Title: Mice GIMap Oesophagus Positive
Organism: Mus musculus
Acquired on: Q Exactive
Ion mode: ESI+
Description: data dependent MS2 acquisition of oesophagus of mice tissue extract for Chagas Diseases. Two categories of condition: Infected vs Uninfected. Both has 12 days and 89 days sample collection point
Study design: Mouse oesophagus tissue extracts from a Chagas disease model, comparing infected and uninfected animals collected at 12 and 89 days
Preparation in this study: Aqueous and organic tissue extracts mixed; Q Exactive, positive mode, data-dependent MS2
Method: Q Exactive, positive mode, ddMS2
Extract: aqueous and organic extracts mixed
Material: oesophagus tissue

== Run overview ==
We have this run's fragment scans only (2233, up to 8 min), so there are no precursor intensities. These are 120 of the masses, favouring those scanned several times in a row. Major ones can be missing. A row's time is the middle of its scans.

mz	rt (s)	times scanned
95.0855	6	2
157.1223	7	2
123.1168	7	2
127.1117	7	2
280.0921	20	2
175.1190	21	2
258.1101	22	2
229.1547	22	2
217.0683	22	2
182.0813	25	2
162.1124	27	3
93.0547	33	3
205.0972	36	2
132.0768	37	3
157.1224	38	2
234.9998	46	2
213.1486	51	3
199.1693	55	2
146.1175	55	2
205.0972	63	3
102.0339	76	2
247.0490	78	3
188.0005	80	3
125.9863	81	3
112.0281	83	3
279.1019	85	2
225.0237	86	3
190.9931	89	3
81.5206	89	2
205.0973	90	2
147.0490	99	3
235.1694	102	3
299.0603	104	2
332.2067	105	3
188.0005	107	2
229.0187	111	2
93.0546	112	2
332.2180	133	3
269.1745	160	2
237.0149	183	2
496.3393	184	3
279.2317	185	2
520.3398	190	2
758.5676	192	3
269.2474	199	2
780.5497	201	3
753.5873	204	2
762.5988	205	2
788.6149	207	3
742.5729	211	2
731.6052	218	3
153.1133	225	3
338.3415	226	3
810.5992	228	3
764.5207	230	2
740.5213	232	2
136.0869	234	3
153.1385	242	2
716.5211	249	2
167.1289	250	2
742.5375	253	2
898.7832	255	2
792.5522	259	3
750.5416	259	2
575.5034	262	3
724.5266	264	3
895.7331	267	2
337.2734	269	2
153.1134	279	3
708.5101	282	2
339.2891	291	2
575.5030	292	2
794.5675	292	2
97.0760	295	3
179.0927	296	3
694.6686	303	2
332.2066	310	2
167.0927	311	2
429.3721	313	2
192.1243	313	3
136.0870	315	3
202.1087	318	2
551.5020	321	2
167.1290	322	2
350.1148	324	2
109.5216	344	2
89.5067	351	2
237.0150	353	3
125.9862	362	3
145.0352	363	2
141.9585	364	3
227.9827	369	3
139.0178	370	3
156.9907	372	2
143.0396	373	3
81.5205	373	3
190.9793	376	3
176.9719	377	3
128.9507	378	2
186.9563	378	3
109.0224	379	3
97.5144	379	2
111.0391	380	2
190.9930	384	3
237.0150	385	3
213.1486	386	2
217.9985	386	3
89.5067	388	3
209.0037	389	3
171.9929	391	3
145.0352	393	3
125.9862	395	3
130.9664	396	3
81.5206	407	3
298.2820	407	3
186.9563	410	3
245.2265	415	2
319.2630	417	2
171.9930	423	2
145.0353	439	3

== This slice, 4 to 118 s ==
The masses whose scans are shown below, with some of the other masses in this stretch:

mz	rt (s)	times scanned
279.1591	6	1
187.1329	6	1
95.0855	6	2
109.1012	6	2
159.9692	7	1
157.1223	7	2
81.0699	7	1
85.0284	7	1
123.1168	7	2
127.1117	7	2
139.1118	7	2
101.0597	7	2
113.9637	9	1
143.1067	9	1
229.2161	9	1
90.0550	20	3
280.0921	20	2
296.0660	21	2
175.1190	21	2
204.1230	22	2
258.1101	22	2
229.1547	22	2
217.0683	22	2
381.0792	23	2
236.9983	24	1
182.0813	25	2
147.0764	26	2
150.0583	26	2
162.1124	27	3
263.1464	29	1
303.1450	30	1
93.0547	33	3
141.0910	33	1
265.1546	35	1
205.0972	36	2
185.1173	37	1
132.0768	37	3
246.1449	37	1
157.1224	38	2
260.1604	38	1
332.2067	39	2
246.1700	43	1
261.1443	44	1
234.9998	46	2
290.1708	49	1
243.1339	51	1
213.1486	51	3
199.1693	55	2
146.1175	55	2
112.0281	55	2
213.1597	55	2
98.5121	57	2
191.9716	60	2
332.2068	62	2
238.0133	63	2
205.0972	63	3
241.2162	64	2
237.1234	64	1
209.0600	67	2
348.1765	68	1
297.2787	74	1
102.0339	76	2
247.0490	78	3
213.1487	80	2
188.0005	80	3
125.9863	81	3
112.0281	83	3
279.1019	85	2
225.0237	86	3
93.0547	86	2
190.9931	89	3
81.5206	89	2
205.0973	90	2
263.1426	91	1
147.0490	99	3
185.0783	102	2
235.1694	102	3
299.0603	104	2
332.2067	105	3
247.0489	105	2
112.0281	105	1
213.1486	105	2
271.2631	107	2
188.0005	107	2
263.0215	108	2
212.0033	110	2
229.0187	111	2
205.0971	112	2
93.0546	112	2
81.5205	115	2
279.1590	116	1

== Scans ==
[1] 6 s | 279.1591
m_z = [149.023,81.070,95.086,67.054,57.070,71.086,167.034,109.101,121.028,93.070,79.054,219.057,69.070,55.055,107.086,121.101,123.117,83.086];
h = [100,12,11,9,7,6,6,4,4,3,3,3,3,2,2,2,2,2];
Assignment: Ion C16H23O4+, likely [M+H]+ of C16H22O4; structure open. Likely class: Benzene and substituted derivatives.
Annotated peaks:
  167.034 = C8H7O4+
  149.023 = C8H5O3+
  95.086 = C7H11+
  81.070 = C6H9+
  71.086 = C5H11+
  67.054 = C5H7+
  57.070 = C4H9+

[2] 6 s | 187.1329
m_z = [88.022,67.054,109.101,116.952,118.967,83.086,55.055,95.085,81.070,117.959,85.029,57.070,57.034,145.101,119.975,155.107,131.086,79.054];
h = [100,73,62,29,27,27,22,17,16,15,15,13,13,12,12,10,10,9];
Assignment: Ion C10H19O3+, likely [M+H]+ of C10H18O3; structure open.
Annotated peaks:
  155.107 = C9H15O2+
  109.101 = C8H13+
  95.085 = C7H11+
  85.029 = C4H5O2+
  83.086 = C6H11+
  81.070 = C6H9+
  79.054 = C6H7+
  67.054 = C5H7+
  57.070 = C4H9+
  57.034 = C3H5O+
  55.055 = C4H7+

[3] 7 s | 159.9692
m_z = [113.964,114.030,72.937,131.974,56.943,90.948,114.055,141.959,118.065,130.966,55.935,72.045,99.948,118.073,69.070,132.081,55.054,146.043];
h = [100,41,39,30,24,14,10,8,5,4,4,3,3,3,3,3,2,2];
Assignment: Reads as inorganic or metal-containing ion.

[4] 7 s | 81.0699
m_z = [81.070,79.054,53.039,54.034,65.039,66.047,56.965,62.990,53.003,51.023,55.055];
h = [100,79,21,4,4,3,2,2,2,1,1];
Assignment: Ion formula C6H9+; adduct and structure open.

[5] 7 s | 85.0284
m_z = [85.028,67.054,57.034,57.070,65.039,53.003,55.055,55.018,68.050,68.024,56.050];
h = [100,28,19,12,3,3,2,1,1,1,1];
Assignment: Ion C4H5O2+, likely [M+H]+ of C4H4O2; structure open.

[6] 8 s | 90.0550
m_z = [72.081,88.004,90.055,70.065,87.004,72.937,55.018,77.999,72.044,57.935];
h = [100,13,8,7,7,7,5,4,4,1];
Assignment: Ion formula C3H8NO2+; adduct and structure open. Much of the strong signal is not assigned to this ion.

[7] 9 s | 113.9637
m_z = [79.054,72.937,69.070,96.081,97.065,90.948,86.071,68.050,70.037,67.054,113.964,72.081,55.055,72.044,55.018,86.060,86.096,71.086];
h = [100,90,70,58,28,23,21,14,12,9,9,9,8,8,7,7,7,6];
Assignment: Reads as iron adduct ion (FeC2H4NO+).

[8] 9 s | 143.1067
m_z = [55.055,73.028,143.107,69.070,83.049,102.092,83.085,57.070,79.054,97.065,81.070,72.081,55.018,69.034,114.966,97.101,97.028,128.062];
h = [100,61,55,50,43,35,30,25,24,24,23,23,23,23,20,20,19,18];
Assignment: Ion C8H15O2+, likely [M+H]+ of C8H14O2; structure open. Likely class: Lactones.
Annotated peaks:
  143.107 = precursor
  97.101 = C7H13+
  97.065 = C6H9O+
  83.085 = C6H11+
  83.049 = C5H7O+
  81.070 = C6H9+
  79.054 = C6H7+
  73.028 = C3H5O2+
  69.070 = C5H9+
  69.034 = C4H5O+
  57.070 = C4H9+
  55.055 = C4H7+
  55.018 = C3H3O+
Candidates for C8H14O2 [M+H]+, with the chance of each:
  0.20 gamma-Octanolactone, CCCCC1CCC(=O)O1
  0.15 CCCC1CCCC(=O)O1
  0.03 5-butan-2-yloxolan-2-one, CCC(C)C1CCC(=O)O1
  0.62 something else

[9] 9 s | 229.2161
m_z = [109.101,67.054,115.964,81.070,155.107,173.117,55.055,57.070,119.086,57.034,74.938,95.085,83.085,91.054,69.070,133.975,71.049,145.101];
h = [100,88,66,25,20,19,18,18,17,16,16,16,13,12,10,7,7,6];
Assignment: A weak lead: FA 14:0, C14H28O2, [M+H]+.
Annotated peaks:
  109.101 = C8H13+
  95.085 = C7H11+
  83.085 = C6H11+
  81.070 = C6H9+
  71.049 = C4H7O+
  69.070 = C5H9+
  67.054 = C5H7+
  57.070 = C4H9+
  57.034 = C3H5O+
  55.055 = C4H7+

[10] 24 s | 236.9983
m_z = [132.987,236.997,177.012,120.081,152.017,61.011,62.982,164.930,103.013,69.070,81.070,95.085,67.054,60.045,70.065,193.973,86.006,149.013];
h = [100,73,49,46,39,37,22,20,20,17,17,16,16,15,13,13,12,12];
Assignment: No confident match or formula.

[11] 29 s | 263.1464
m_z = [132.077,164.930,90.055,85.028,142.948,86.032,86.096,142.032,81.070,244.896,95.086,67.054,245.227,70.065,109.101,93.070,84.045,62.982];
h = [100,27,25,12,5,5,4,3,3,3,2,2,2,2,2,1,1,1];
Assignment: Ion formula C8H19N6O4+; adduct and structure open.
Annotated peaks:
  132.077 = C4H10N3O2+
  90.055 = C3H8NO2+
  85.028 = C4H5O2+

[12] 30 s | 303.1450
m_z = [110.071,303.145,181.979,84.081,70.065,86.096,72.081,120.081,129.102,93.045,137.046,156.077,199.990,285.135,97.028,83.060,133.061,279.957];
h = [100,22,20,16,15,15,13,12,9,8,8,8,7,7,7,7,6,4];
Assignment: [M+H]+ of C15H18N4O3; a weak lead is Histidinyl-Phenylalanine, NC(Cc1cnc[nH]1)C(=O)NC(Cc1ccccc1)C(=O)O or something close to it. Likely class: Carboxylic acids and derivatives.
Annotated peaks:
  303.145 = precursor
  285.135 = C15H17N4O2+
  156.077 = C6H10N3O2+
  137.046 = C5H5N4O+
  133.061 = C4H9N2O3+
  129.102 = C6H13N2O+
  120.081 = C8H10N+
  110.071 = C5H8N3+
  97.028 = C5H5O2+
  93.045 = C5H5N2+
  86.096 = C5H12N+
  84.081 = C5H10N+
  83.060 = C4H7N2+
  72.081 = C4H10N+
  70.065 = C4H8N+
Candidates for C15H18N4O3 [M+H]+, with the chance of each:
  0.34 Histidinyl-Phenylalanine, NC(Cc1cnc[nH]1)C(=O)NC(Cc1ccccc1)C(=O)O
  0.05 Phe-his, NC(Cc1ccccc1)C(=O)NC(Cc1cnc[nH]1)C(=O)O
  0.61 something else

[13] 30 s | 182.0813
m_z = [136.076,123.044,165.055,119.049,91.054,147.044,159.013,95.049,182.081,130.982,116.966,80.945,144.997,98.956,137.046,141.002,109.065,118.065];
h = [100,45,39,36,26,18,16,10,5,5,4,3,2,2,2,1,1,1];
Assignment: Ion formula C9H12NO3+; adduct and structure open.
Annotated peaks:
  182.081 = precursor
  165.055 = C9H9O3+
  147.044 = C9H7O2+
  136.076 = C8H10NO+
  123.044 = C7H7O2+
  119.049 = C8H7O+
  95.049 = C6H7O+
  91.054 = C7H7+

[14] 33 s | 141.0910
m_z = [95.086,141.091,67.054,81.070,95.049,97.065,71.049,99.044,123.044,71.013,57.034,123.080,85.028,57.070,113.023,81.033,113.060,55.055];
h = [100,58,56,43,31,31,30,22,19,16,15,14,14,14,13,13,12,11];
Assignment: Ion C8H13O2+, likely [M+H]+ of C8H12O2; structure open.
Annotated peaks:
  141.091 = precursor
  123.080 = C8H11O+
  113.060 = C6H9O2+
  99.044 = C5H7O2+
  97.065 = C6H9O+
  95.086 = C7H11+
  95.049 = C6H7O+
  85.028 = C4H5O2+
  81.070 = C6H9+
  81.033 = C5H5O+
  71.049 = C4H7O+
  71.013 = C3H3O2+
  67.054 = C5H7+
  57.070 = C4H9+
  57.034 = C3H5O+
  55.055 = C4H7+

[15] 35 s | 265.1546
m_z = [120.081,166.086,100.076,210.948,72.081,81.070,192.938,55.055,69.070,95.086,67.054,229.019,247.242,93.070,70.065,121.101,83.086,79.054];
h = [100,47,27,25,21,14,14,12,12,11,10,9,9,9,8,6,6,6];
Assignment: Ion C14H21N2O3+, likely [M+H]+ of C14H20N2O3; structure open.
Annotated peaks:
  166.086 = C9H12NO2+
  121.101 = C9H13+
  120.081 = C8H10N+
  100.076 = C5H10NO+
  95.086 = C7H11+
  93.070 = C7H9+
  83.086 = C6H11+
  81.070 = C6H9+
  79.054 = C6H7+
  72.081 = C4H10N+
  70.065 = C4H8N+
  69.070 = C5H9+
  67.054 = C5H7+
  55.055 = C4H7+
Candidates for C14H20N2O3 [M+H]+, with the chance of each:
  0.10 2-(5-aminopentanoylamino)-3-phenylpropanoic acid, NCCCCC(=O)NC(Cc1ccccc1)C(=O)O
  0.05 Valylphenylalanine, CC(C)C(N)C(=O)NC(Cc1ccccc1)C(=O)O
  0.85 something else

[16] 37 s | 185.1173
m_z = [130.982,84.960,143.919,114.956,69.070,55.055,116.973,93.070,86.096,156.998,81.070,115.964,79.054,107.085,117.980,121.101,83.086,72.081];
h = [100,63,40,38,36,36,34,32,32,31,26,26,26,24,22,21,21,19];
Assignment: Mass differences fit CH2O2 + H2O to 121.101. By mass alone: 121.101 C9H13+, 107.085 C8H11+, 93.070 C7H9+, 83.086 C6H11+, 81.070 C6H9+, 79.054 C6H7+, 69.070 C5H9+, 55.055 C4H7+.

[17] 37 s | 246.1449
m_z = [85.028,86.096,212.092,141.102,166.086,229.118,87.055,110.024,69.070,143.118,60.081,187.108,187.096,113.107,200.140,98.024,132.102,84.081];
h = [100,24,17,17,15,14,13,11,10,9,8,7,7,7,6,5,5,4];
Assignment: Ion C10H20N3O4+, likely [M+H]+ of C10H19N3O4; structure open. Likely class: Carboxylic acids and derivatives.
Annotated peaks:
  229.118 = C10H17N2O4+
  200.140 = C9H18N3O2+
  187.108 = C8H15N2O3+
  187.096 = C9H15O4+
  166.086 = C9H12NO2+
  143.118 = C7H15N2O+
  141.102 = C7H13N2O+
  132.102 = C6H14NO2+
  113.107 = C6H13N2+
  110.024 = C5H4NO2+
  98.024 = C4H4NO2+
  87.055 = C3H7N2O+
  86.096 = C5H12N+
  85.028 = C4H5O2+
  84.081 = C5H10N+
  69.070 = C5H9+
  60.081 = C3H10N+
Candidates for C10H19N3O4 [M+H]+, with the chance of each:
  0.18 Asparaginyl-Isoleucine, CCC(C)C(NC(=O)C(N)CC(N)=O)C(=O)O
  0.04 Asn-Leu, CC(C)CC(NC(=O)C(N)CC(N)=O)C(=O)O
  0.78 something else

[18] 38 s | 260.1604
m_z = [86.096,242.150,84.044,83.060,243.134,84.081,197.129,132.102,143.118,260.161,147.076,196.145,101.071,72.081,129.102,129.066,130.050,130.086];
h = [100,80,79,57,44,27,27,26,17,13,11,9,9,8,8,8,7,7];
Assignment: Ion C11H22N3O4+, likely [M+H]+ of C11H21N3O4; structure open. Likely class: Carboxylic acids and derivatives.
Annotated peaks:
  260.161 = precursor
  243.134 = C11H19N2O4+
  242.150 = C11H20N3O3+
  197.129 = C10H17N2O2+
  196.145 = C10H18N3O+
  147.076 = C5H11N2O3+
  143.118 = C7H15N2O+
  132.102 = C6H14NO2+
  130.086 = C6H12NO2+
  130.050 = C5H8NO3+
  129.102 = C6H13N2O+
  129.066 = C5H9N2O2+
  101.071 = C4H9N2O+
  86.096 = C5H12N+
  84.081 = C5H10N+
  84.044 = C4H6NO+
  83.060 = C4H7N2+
  72.081 = C4H10N+
Candidates for C11H21N3O4 [M+H]+, with the chance of each:
  0.13 Gln-Ile, CCC(C)C(NC(=O)C(N)CCC(N)=O)C(=O)O
  0.04 Gln-Leu, CC(C)CC(NC(=O)C(N)CCC(N)=O)C(=O)O
  0.83 something else

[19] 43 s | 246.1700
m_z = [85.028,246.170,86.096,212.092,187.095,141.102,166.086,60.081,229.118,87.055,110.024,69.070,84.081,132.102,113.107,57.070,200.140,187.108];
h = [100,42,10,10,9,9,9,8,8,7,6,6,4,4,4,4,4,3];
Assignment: Ion formula C12H24NO4+; adduct and structure open.
Annotated peaks:
  246.170 = precursor
  166.086 = C9H12NO2+
  132.102 = C6H14NO2+
  110.024 = C5H4NO2+
  86.096 = C5H12N+
  85.028 = C4H5O2+
  84.081 = C5H10N+
  69.070 = C5H9+
  60.081 = C3H10N+

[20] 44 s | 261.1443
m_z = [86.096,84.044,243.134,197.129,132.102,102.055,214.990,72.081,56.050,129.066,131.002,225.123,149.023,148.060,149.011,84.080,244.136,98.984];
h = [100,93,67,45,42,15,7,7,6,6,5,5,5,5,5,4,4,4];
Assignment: Ion C11H21N2O5+, likely [M+H]+ of C11H20N2O5; structure open. Likely class: Carboxylic acids and derivatives.
Annotated peaks:
  243.134 = C11H19N2O4+
  225.123 = C11H17N2O3+
  197.129 = C10H17N2O2+
  148.060 = C5H10NO4+
  132.102 = C6H14NO2+
  129.066 = C5H9N2O2+
  102.055 = C4H8NO2+
  86.096 = C5H12N+
  84.080 = C5H10N+
  84.044 = C4H6NO+
  72.081 = C4H10N+
  56.050 = C3H6N+
Candidates for C11H20N2O5 [M+H]+, with the chance of each:
  0.43 glutamylisoleucine, CCC(C)C(NC(=O)C(N)CCC(=O)O)C(=O)O
  0.03 Glu-Leu, CC(C)CC(NC(=O)C(N)CCC(=O)O)C(=O)O
  0.03 gamma-Glu-Ile, CCC(C)C(NC(=O)CCC(N)C(=O)O)C(=O)O
  0.51 something else

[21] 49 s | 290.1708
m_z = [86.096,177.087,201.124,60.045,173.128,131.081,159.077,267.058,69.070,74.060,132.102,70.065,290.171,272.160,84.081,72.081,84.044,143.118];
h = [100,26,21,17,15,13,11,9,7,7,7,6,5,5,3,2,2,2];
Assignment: Ion C12H24N3O5+, likely [M+H]+ of C12H23N3O5; structure open.
Annotated peaks:
  290.171 = precursor
  272.160 = C12H22N3O4+
  201.124 = C9H17N2O3+
  177.087 = C6H13N2O4+
  173.128 = C8H17N2O2+
  159.077 = C6H11N2O3+
  132.102 = C6H14NO2+
  131.081 = C5H11N2O2+
  86.096 = C5H12N+
  74.060 = C3H8NO+
  70.065 = C4H8N+
  69.070 = C5H9+
  60.045 = C2H6NO+
Candidates for C12H23N3O5 [M+H]+, with the chance of each:
  0.46 Ile-Ser-Ala, CCC(C)C(N)C(=O)NC(CO)C(=O)NC(C)C(=O)O
  0.09 Leu-Ser-Ala, CC(C)CC(N)C(=O)NC(CO)C(=O)NC(C)C(=O)O
  0.45 something else

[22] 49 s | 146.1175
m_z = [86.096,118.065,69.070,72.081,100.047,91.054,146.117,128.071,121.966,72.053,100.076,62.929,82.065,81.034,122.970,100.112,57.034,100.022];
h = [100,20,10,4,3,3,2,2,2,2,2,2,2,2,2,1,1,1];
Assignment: Ion formula C7H16NO2+; adduct and structure open. Likely class: Carboxylic acids and derivatives.
Annotated peaks:
  146.117 = precursor
  86.096 = C5H12N+
  72.081 = C4H10N+
  69.070 = C5H9+

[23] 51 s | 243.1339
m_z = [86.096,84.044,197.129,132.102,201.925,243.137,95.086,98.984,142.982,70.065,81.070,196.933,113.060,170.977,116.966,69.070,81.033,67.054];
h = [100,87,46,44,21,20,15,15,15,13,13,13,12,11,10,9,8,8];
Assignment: Ion formula C11H19N2O4+; adduct and structure open.
Annotated peaks:
  243.137 = precursor
  197.129 = C10H17N2O2+
  132.102 = C6H14NO2+
  113.060 = C6H9O2+
  95.086 = C7H11+
  86.096 = C5H12N+
  84.044 = C4H6NO+
  81.070 = C6H9+
  81.033 = C5H5O+
  70.065 = C4H8N+
  69.070 = C5H9+
  67.054 = C5H7+

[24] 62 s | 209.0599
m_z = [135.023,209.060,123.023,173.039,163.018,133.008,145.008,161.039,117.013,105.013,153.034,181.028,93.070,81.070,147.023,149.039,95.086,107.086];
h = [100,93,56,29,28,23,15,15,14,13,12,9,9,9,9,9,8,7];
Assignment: Level 4: C14H9O2+.

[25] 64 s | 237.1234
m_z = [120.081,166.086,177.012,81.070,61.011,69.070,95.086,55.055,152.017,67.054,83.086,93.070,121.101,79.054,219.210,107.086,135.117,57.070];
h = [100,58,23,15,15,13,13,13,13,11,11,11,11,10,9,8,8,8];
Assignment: Ion C12H17N2O3+, likely [M+H]+ of C12H16N2O3; structure open. Likely class: Carboxylic acids and derivatives.
Annotated peaks:
  166.086 = C9H12NO2+
  135.117 = C10H15+
  121.101 = C9H13+
  120.081 = C8H10N+
  107.086 = C8H11+
  95.086 = C7H11+
  93.070 = C7H9+
  83.086 = C6H11+
  81.070 = C6H9+
  79.054 = C6H7+
  69.070 = C5H9+
  67.054 = C5H7+
  57.070 = C4H9+
  55.055 = C4H7+
Candidates for C12H16N2O3 [M+H]+, with the chance of each:
  0.07 Ala-phe, CC(N)C(=O)NC(Cc1ccccc1)C(=O)O
  0.05 2-(ethylcarbamoylamino)-3-phenylpropanoic acid, CCNC(=O)NC(Cc1ccccc1)C(=O)O
  0.03 beta-Ala-Phe, NCCC(=O)NC(Cc1ccccc1)C(=O)O
  0.85 something else

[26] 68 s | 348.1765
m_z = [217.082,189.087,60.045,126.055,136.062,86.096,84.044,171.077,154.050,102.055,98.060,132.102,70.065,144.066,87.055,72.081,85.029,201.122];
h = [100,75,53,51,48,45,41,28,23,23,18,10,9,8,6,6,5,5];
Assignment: [M+H]+ of C14H25N3O7; a weak lead is Ser-Glu-Ile, CCC(C)C(NC(=O)C(CCC(=O)O)NC(=O)C(N)CO)C(=O)O or something close to it.
Annotated peaks:
  217.082 = C8H13N2O5+
  189.087 = C7H13N2O4+
  171.077 = C7H11N2O3+
  154.050 = C7H8NO3+
  144.066 = C6H10NO3+
  132.102 = C6H14NO2+
  126.055 = C6H8NO2+
  102.055 = C4H8NO2+
  98.060 = C5H8NO+
  87.055 = C3H7N2O+
  86.096 = C5H12N+
  85.029 = C4H5O2+
  84.044 = C4H6NO+
  72.081 = C4H10N+
  70.065 = C4H8N+
  60.045 = C2H6NO+
Candidates for C14H25N3O7 [M+H]+, with the chance of each:
  0.12 Ser-Glu-Ile, CCC(C)C(NC(=O)C(CCC(=O)O)NC(=O)C(N)CO)C(=O)O
  0.12 Ser-Glu-Leu, CC(C)CC(NC(=O)C(CCC(=O)O)NC(=O)C(N)CO)C(=O)O
  0.76 something else

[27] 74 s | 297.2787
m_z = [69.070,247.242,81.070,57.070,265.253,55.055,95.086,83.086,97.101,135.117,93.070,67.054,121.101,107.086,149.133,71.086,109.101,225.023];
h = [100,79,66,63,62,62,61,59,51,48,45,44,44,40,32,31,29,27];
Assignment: Formula only (level 4): C19H36O2, [M+H]+.
Annotated peaks:
  265.253 = C18H33O+
  247.242 = C18H31+
  149.133 = C11H17+
  135.117 = C10H15+
  121.101 = C9H13+
  109.101 = C8H13+
  107.086 = C8H11+
  97.101 = C7H13+
  95.086 = C7H11+
  93.070 = C7H9+
  83.086 = C6H11+
  81.070 = C6H9+
  71.086 = C5H11+
  69.070 = C5H9+
  67.054 = C5H7+
  57.070 = C4H9+
  55.055 = C4H7+

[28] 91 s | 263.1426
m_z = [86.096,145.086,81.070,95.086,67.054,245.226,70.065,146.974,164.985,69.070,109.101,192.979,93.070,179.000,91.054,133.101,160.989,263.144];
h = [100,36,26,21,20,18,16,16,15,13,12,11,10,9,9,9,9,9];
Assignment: Ion C11H23N2O3S+, likely [M+H]+ of C11H22N2O3S; structure open. Likely class: Carboxylic acids and derivatives. This scan alone may not settle the call.
Annotated peaks:
  263.144 = precursor
  145.086 = C7H13O3+
  133.101 = C10H13+
  109.101 = C8H13+
  95.086 = C7H11+
  93.070 = C7H9+
  91.054 = C7H7+
  86.096 = C5H12N+
  81.070 = C6H9+
  70.065 = C4H8N+
  69.070 = C5H9+
  67.054 = C5H7+

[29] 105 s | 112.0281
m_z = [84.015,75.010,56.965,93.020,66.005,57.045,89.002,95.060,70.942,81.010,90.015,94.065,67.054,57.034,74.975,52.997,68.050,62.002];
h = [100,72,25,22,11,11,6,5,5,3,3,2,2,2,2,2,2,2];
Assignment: Unknown.

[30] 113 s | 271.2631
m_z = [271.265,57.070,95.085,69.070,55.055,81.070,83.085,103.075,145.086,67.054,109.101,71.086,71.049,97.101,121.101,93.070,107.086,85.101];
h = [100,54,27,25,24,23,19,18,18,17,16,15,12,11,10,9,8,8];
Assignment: Formula candidates: C17H35O2+ 0.90. If right, neutral C17H34O2, [M+H]+. If C17H35O2+: peaks explained: 121.101 C9H13+, 109.101 C8H13+, 107.086 C8H11+, 103.075 C5H11O2+, 97.101 C7H13+, 95.085 C7H11+, 93.070 C7H9+, 85.101 C6H13+, 83.085 C6H11+, 81.070 C6H9+, 71.086 C5H11+, 71.049 C4H7O+, 69.070 C5H9+, 67.054 C5H7+, 57.070 C4H9+, 55.055 C4H7+.

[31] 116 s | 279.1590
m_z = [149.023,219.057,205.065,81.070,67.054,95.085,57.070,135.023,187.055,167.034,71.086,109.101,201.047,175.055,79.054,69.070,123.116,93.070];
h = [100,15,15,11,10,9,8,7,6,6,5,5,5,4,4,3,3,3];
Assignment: Ion C16H23O4+, likely [M+H]+ of C16H22O4; structure open. Likely class: Benzene and substituted derivatives.
Annotated peaks:
  167.034 = C8H7O4+
  149.023 = C8H5O3+
  109.101 = C8H13+
  95.085 = C7H11+
  81.070 = C6H9+
  71.086 = C5H11+
  67.054 = C5H7+
  57.070 = C4H9+

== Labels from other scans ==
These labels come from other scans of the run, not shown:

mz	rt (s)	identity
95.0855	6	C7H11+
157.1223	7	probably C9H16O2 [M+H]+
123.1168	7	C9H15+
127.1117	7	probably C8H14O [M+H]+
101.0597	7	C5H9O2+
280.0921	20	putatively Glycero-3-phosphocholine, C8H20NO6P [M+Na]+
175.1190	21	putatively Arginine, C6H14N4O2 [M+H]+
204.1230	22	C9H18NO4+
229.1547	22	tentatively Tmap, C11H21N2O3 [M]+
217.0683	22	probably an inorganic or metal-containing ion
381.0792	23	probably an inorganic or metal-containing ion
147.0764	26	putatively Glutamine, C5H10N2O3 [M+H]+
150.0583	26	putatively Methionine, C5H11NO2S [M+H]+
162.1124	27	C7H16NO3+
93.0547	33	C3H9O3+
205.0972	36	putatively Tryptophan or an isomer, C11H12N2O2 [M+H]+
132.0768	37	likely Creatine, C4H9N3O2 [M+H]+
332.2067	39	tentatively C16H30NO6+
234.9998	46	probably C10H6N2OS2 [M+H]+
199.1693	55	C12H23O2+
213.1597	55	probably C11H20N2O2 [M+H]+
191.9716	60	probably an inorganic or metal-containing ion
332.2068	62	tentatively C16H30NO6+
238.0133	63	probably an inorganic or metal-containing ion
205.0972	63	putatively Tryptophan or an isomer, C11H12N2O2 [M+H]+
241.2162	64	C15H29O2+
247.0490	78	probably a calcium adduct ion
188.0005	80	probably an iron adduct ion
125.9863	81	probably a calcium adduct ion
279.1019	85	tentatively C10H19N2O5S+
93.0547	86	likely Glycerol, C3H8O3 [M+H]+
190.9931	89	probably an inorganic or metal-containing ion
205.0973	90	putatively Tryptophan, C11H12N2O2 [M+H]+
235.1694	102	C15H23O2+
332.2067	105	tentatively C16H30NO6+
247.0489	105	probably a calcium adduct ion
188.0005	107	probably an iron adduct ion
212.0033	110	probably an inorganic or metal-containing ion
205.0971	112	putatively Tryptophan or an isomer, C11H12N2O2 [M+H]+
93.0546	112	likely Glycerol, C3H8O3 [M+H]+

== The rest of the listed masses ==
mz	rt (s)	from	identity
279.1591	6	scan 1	probably C16H22O4 [M+H]+
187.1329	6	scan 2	probably C10H18O3 [M+H]+
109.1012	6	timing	probably [M+H-H2O]+ of the molecule that gives 127.1117 (C8H14O)
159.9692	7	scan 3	probably an inorganic or metal-containing ion
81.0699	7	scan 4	probably C6H9+
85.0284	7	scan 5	probably C4H4O2 [M+H]+
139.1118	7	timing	probably [M+H-H2O]+ of the molecule that gives 157.1223 (C9H16O2)
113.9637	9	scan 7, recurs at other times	probably an iron adduct ion (perhaps background, or a peak's tail)
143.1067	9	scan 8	probably C8H14O2 [M+H]+
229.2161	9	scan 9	tentatively FA 14:0, C14H28O2 [M+H]+
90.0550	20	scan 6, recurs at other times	probably C3H8NO2+ (the spectrum may be mixed) (perhaps background, or a peak's tail)
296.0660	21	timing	probably [M+K]+ of the molecule that gives 280.0921 (putatively Glycero-3-phosphocholine)
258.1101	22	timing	probably [M+H]+ of the molecule that gives 280.0921 (putatively Glycero-3-phosphocholine)
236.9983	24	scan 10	unlabelled
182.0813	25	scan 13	C9H12NO3+
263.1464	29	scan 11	C8H19N6O4+
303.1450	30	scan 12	tentatively Histidinyl-Phenylalanine or an isomer, C15H18N4O3 [M+H]+
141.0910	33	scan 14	probably C8H12O2 [M+H]+
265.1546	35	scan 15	probably C14H20N2O3 [M+H]+
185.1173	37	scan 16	unlabelled
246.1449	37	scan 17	probably C10H19N3O4 [M+H]+
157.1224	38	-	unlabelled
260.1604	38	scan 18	probably C11H21N3O4 [M+H]+
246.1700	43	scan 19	C12H24NO4+
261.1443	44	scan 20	probably C11H20N2O5 [M+H]+
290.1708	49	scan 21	probably C12H23N3O5 [M+H]+
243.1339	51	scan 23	C11H19N2O4+
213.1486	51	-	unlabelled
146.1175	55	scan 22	C7H16NO2+
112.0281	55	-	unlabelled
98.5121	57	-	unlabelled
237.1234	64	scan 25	probably C12H16N2O3 [M+H]+
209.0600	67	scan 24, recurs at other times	C14H9O2+ (perhaps background, or a peak's tail)
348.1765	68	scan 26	tentatively Ser-Glu-Ile or an isomer, C14H25N3O7 [M+H]+
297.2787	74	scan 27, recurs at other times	probably C19H36O2 [M+H]+ (perhaps background, or a peak's tail)
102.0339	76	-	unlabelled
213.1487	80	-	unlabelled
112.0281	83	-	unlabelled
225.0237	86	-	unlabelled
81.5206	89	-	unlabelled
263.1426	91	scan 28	probably C11H22N2O3S [M+H]+
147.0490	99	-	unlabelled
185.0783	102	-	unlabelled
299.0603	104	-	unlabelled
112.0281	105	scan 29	unlabelled
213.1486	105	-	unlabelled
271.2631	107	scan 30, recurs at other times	unlabelled (perhaps background, or a peak's tail)
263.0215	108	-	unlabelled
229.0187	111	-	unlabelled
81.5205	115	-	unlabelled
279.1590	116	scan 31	probably C16H22O4 [M+H]+

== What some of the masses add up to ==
- At 7 s, 2 masses probably come from one molecule, C9H16O2: 157.1223 [M+H]+ and 139.1118 [M+H-H2O]+.
- At 7 s, 2 masses probably come from one molecule, C8H14O: 127.1117 [M+H]+ and 109.1012 [M+H-H2O]+.
- At 20 s, 3 masses probably come from one molecule, putatively Glycero-3-phosphocholine (C8H20NO6P): 280.0921 [M+Na]+, 258.1101 [M+H]+ and 296.0660 [M+K]+.